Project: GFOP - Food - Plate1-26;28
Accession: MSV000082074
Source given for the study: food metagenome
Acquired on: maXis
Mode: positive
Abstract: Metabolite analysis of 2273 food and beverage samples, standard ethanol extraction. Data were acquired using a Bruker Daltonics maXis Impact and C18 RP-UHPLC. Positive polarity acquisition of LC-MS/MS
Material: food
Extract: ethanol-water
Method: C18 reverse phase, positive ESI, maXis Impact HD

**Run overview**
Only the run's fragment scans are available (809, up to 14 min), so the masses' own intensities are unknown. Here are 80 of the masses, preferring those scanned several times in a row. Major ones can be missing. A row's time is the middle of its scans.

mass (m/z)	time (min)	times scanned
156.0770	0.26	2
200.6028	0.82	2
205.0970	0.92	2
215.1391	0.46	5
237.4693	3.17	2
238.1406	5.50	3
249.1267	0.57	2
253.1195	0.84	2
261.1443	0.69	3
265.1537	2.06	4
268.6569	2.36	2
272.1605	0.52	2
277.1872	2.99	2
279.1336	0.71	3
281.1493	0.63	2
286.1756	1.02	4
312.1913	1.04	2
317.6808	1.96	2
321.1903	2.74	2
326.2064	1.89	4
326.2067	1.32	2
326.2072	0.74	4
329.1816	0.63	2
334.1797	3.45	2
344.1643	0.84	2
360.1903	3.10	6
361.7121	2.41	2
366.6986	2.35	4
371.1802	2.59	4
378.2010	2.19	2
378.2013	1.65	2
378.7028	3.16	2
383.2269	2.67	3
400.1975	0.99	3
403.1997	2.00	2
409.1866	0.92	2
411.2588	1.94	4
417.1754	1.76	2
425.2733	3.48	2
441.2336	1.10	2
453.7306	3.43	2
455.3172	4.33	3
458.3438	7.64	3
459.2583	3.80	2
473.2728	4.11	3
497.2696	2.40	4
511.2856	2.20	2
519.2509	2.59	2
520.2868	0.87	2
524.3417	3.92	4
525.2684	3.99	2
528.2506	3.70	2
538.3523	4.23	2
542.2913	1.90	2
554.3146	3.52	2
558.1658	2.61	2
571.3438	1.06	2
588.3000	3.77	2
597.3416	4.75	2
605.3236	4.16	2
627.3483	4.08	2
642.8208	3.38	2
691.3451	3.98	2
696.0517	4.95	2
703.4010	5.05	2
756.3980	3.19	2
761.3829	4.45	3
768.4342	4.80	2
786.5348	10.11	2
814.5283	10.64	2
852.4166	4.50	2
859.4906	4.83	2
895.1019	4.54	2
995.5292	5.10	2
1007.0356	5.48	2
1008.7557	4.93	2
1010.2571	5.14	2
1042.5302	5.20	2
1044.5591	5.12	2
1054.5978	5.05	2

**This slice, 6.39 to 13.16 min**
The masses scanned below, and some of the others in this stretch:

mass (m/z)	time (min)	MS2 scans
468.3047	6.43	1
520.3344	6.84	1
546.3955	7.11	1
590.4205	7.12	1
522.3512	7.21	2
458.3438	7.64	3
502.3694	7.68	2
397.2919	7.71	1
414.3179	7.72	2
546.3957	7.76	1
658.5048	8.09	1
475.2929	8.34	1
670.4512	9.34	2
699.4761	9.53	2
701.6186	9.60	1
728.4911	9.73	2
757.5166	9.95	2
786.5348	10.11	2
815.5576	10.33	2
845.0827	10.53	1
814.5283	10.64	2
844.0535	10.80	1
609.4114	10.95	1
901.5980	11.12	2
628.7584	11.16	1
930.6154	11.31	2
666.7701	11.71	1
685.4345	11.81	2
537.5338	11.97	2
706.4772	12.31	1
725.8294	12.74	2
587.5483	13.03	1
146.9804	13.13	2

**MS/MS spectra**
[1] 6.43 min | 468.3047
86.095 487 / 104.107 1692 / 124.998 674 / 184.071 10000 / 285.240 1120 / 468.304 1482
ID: Ion formula probably C22H47NO7P+. This scan alone may not settle the call.

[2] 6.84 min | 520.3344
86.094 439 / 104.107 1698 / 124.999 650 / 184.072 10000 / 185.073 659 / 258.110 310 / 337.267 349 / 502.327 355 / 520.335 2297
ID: A weak lead: LPC 18:2, C26H50NO7P, [M+H]+. Estimated probability 0.67.
Assigned peaks:
  520.335 C26H51NO7P+ (precursor)
  184.072 C5H15NO4P+
  124.999 C2H6O4P+
  104.107 C5H14NO+

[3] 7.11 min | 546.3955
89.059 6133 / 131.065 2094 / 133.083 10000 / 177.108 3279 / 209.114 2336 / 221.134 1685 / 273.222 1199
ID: Ion formula probably C29H56NO8+. This scan alone may not settle the call. Some main peaks are unassigned, so the spectrum may be mixed.

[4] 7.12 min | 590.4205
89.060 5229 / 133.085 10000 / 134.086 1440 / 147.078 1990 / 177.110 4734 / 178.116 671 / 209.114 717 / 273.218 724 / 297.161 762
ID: Ion formula probably C31H60NO9+. This scan alone may not settle the call. Estimated probability 0.67.
Candidates for C31H56O9 [M+NH4]+, with the chance of each:
  CCCCCCCCCc1ccc(OCCOCCOCCOCCOCCOCCOCCOCCO)cc1: 0.31
  not listed: 0.69
Assigned peaks:
  297.161 C23H21+

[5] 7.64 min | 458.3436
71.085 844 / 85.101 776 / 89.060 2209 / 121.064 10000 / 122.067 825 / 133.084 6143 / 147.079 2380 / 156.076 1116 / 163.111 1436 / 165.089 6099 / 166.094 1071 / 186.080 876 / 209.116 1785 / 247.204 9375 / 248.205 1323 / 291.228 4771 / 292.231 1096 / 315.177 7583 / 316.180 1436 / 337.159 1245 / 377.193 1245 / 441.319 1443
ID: Mass differences fit NH3 to 441.319. By mass alone: 89.060 C4H9O2+, 85.101 C6H13+, 71.085 C5H11+. Commonly read as 89.060 (polyethylene glycol unit), though other structures fit.

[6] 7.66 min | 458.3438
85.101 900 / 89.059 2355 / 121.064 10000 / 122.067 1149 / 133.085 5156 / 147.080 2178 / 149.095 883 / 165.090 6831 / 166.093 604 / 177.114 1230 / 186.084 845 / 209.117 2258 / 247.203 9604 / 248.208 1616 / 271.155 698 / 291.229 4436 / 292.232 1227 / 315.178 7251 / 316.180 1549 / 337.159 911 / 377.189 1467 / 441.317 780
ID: Ion formula probably C25H48NO6+. This scan alone may not settle the call. Estimated probability 0.70.
Candidates for C25H44O6 [M+NH4]+, with the chance of each:
  CCCCCCC(C)(C)c1ccc(OCCOCCOCCOCCOCCO)cc1: 0.18
  CCCCCCCCCc1ccc(OCCOCCOCCOCCOCCO)cc1: 0.09
  not listed: 0.73
Assigned peaks:
  441.317 C25H45O6+
  315.178 C16H27O6+
  271.155 C14H23O5+
  247.203 C17H27O+
  209.117 C12H17O3+
  165.090 C10H13O2+
  149.095 C10H13O+
  147.080 C10H11O+
  121.064 C8H9O+
  85.101 C6H13+

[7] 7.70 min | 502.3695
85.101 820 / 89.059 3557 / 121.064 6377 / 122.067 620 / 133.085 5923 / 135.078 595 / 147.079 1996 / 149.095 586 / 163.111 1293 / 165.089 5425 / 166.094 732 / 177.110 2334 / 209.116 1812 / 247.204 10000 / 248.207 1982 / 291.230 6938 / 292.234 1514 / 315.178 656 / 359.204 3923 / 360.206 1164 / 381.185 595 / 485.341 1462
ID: Tentatively CCCCCCCCCc1ccc(OCCOCCOCCOCCOCCOCCO)cc1 or a related isomer (C27H48O7, [M+NH4]+). Estimated probability 0.51. Likely class: Benzene and substituted derivatives.
Candidates for C27H48O7 [M+NH4]+, with the chance of each:
  CCCCCCCCCc1ccc(OCCOCCOCCOCCOCCOCCO)cc1: 0.37
  CCCCCCC(C)(C)c1ccc(OCCOCCOCCOCCOCCOCCO)cc1: 0.29
  CCC(C)CCC(CC)c1ccc(OCCOCCOCCOCCOCCOCCO)cc1: 0.04
  not listed: 0.30
Assigned peaks:
  359.204 C18H31O7+
  315.178 C16H27O6+
  247.204 C17H27O+
  209.116 C12H17O3+
  163.111 C11H15O+
  149.095 C10H13O+
  121.064 C8H9O+
  85.101 C6H13+

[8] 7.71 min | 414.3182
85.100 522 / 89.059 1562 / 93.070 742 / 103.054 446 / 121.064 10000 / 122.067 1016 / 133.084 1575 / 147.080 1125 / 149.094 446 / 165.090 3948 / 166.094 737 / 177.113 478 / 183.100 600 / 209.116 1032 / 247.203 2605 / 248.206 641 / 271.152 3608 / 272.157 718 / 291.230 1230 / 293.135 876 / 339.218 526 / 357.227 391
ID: Likely formula C23H40O5 ([M+NH4]+, ion C23H44NO5+). This scan alone may not settle the call. Estimated probability 0.70.
Candidates for C23H40O5 [M+NH4]+, with the chance of each:
  CCCCCCC(C)(C)c1ccc(OCCOCCOCCOCCO)cc1: 0.25
  not listed: 0.75
Assigned peaks:
  271.152 C14H23O5+
  209.116 C12H17O3+
  183.100 C10H15O3+
  165.090 C10H13O2+
  147.080 C10H11O+
  121.064 C8H9O+
  103.054 C8H7+
  93.070 C7H9+
  85.100 C6H13+

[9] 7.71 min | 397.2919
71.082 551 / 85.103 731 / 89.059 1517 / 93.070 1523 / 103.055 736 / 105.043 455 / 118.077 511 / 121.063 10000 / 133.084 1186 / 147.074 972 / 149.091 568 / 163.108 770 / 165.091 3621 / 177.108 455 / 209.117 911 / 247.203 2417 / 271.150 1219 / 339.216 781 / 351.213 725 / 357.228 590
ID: Comes out with scan 8, and together they fit one molecule, C23H40O5, as [M+NH4]+ there and [M+H]+ here. So this ion is probably C23H41O5+.
Candidates for C23H40O5 [M+H]+, with the chance of each:
  CCCCCCC(C)(C)c1ccc(OCCOCCOCCOCCO)cc1: 0.16
  nonoxynol 4, CCCCCCCCCc1ccc(OCCOCCOCCOCCO)cc1: 0.12
  not listed: 0.72
Assigned peaks:
  339.216 C19H31O5+
  247.203 C17H27O+
  209.117 C12H17O3+
  165.091 C10H13O2+
  121.063 C8H9O+
  93.070 C7H9+

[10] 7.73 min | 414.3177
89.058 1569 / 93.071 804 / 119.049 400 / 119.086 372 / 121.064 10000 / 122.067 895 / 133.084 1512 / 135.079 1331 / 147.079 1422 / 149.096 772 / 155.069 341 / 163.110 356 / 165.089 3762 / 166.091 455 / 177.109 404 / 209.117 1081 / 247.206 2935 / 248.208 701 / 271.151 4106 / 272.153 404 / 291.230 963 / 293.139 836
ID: Ion formula probably C23H44NO5+. This scan alone may not settle the call. Estimated probability 0.71.
Candidates for C23H40O5 [M+NH4]+, with the chance of each:
  CCCCCCC(C)(C)c1ccc(OCCOCCOCCOCCO)cc1: 0.25
  not listed: 0.75
Assigned peaks:
  271.151 C14H23O5+
  209.117 C12H17O3+
  149.096 C10H13O+
  147.079 C10H11O+
  135.079 C9H11O+
  121.064 C8H9O+
  119.049 C8H7O+
  93.071 C7H9+

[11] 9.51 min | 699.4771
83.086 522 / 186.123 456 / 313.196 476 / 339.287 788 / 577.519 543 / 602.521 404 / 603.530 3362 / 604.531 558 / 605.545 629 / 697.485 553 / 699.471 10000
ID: Ion formula probably C39H70O8P+. What was isolated is the M+2 isotope of that ion.

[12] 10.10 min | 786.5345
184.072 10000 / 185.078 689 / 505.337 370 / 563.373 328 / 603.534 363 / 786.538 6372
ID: Ion formula probably C44H78NNaO7P+. This ion alone may not settle the call. Estimated probability 0.77.

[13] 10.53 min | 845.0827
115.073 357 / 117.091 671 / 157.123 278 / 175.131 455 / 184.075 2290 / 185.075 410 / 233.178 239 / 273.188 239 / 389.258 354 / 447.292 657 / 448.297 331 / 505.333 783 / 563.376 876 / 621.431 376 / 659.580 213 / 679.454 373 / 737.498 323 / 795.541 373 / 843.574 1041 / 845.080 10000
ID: By mass alone: 157.123 C9H17O2+, 117.091 C6H13O2+.

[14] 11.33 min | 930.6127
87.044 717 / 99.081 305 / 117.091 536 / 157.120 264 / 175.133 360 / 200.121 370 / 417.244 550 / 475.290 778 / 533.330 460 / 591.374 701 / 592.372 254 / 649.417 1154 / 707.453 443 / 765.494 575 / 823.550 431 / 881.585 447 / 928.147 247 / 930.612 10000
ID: By mass alone: 99.081 C6H11O+, 87.044 C4H7O2+.

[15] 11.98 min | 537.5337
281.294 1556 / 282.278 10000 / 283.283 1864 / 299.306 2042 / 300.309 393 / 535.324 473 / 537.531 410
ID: Tentatively N-[2-(hexadecanoylamino)ethyl]hexadecanamide, CCCCCCCCCCCCCCCC(=O)NCCNC(=O)CCCCCCCCCCCCCCC or a related isomer (C34H68N2O2, [M+H]+). Estimated probability 0.68. Likely class: Fatty Acyls.
Assigned peaks:
  537.531 C34H69N2O2+ (precursor)
  299.306 C18H39N2O+
  282.278 C18H36NO+
  281.294 C18H37N2+

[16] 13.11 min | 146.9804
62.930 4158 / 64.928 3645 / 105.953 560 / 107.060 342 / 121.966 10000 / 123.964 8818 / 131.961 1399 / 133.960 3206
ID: Reads as inorganic or metal-containing ion. Estimated probability 0.80.

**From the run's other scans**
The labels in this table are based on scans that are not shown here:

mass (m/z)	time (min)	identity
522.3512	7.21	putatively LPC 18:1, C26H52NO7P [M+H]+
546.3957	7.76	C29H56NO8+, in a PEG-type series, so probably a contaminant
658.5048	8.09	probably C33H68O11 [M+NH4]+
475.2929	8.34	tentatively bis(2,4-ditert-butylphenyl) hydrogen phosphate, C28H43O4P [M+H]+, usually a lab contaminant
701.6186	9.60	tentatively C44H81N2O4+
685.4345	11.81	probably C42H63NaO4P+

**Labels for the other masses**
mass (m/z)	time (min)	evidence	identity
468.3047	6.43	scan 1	tentatively C22H47NO7P+
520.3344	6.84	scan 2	tentatively LPC 18:2, C26H50NO7P [M+H]+
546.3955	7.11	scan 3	tentatively C29H56NO8+ (the spectrum may be mixed)
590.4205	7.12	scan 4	tentatively C31H60NO9+
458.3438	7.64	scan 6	tentatively C25H48NO6+, in a PEG-type series, so probably a contaminant
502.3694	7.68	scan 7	tentatively CCCCCCCCCc1ccc(OCCOCCOCCOCCOCCOCCO)cc1 or an isomer, C27H48O7 [M+NH4]+, usually a lab contaminant
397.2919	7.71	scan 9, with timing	probably [M+H]+ of the molecule that gives 414.3179 (C23H40O5), in a PEG-type series, so probably a contaminant
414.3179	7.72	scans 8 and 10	probably C23H40O5 [M+NH4]+, in a PEG-type series, so probably a contaminant
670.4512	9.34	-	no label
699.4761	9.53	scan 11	perhaps an isotope peak of C39H70O8P+
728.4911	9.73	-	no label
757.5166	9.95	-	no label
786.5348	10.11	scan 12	tentatively C44H78NNaO7P+
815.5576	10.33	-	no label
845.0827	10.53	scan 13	no label
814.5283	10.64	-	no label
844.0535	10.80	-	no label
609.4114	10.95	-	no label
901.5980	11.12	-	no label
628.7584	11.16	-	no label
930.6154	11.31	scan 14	no label
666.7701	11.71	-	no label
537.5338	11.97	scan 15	tentatively N-[2-(hexadecanoylamino)ethyl]hexadecanamide or an isomer, C34H68N2O2 [M+H]+, usually a lab contaminant
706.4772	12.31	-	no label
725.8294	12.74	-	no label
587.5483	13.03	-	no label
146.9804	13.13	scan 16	probably an inorganic or metal-containing ion

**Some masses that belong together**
- At 7.72 min, 2 masses probably come from one molecule, C23H40O5, in a PEG-type series, so probably a contaminant: 414.3179 [M+NH4]+ and 397.2919 [M+H]+.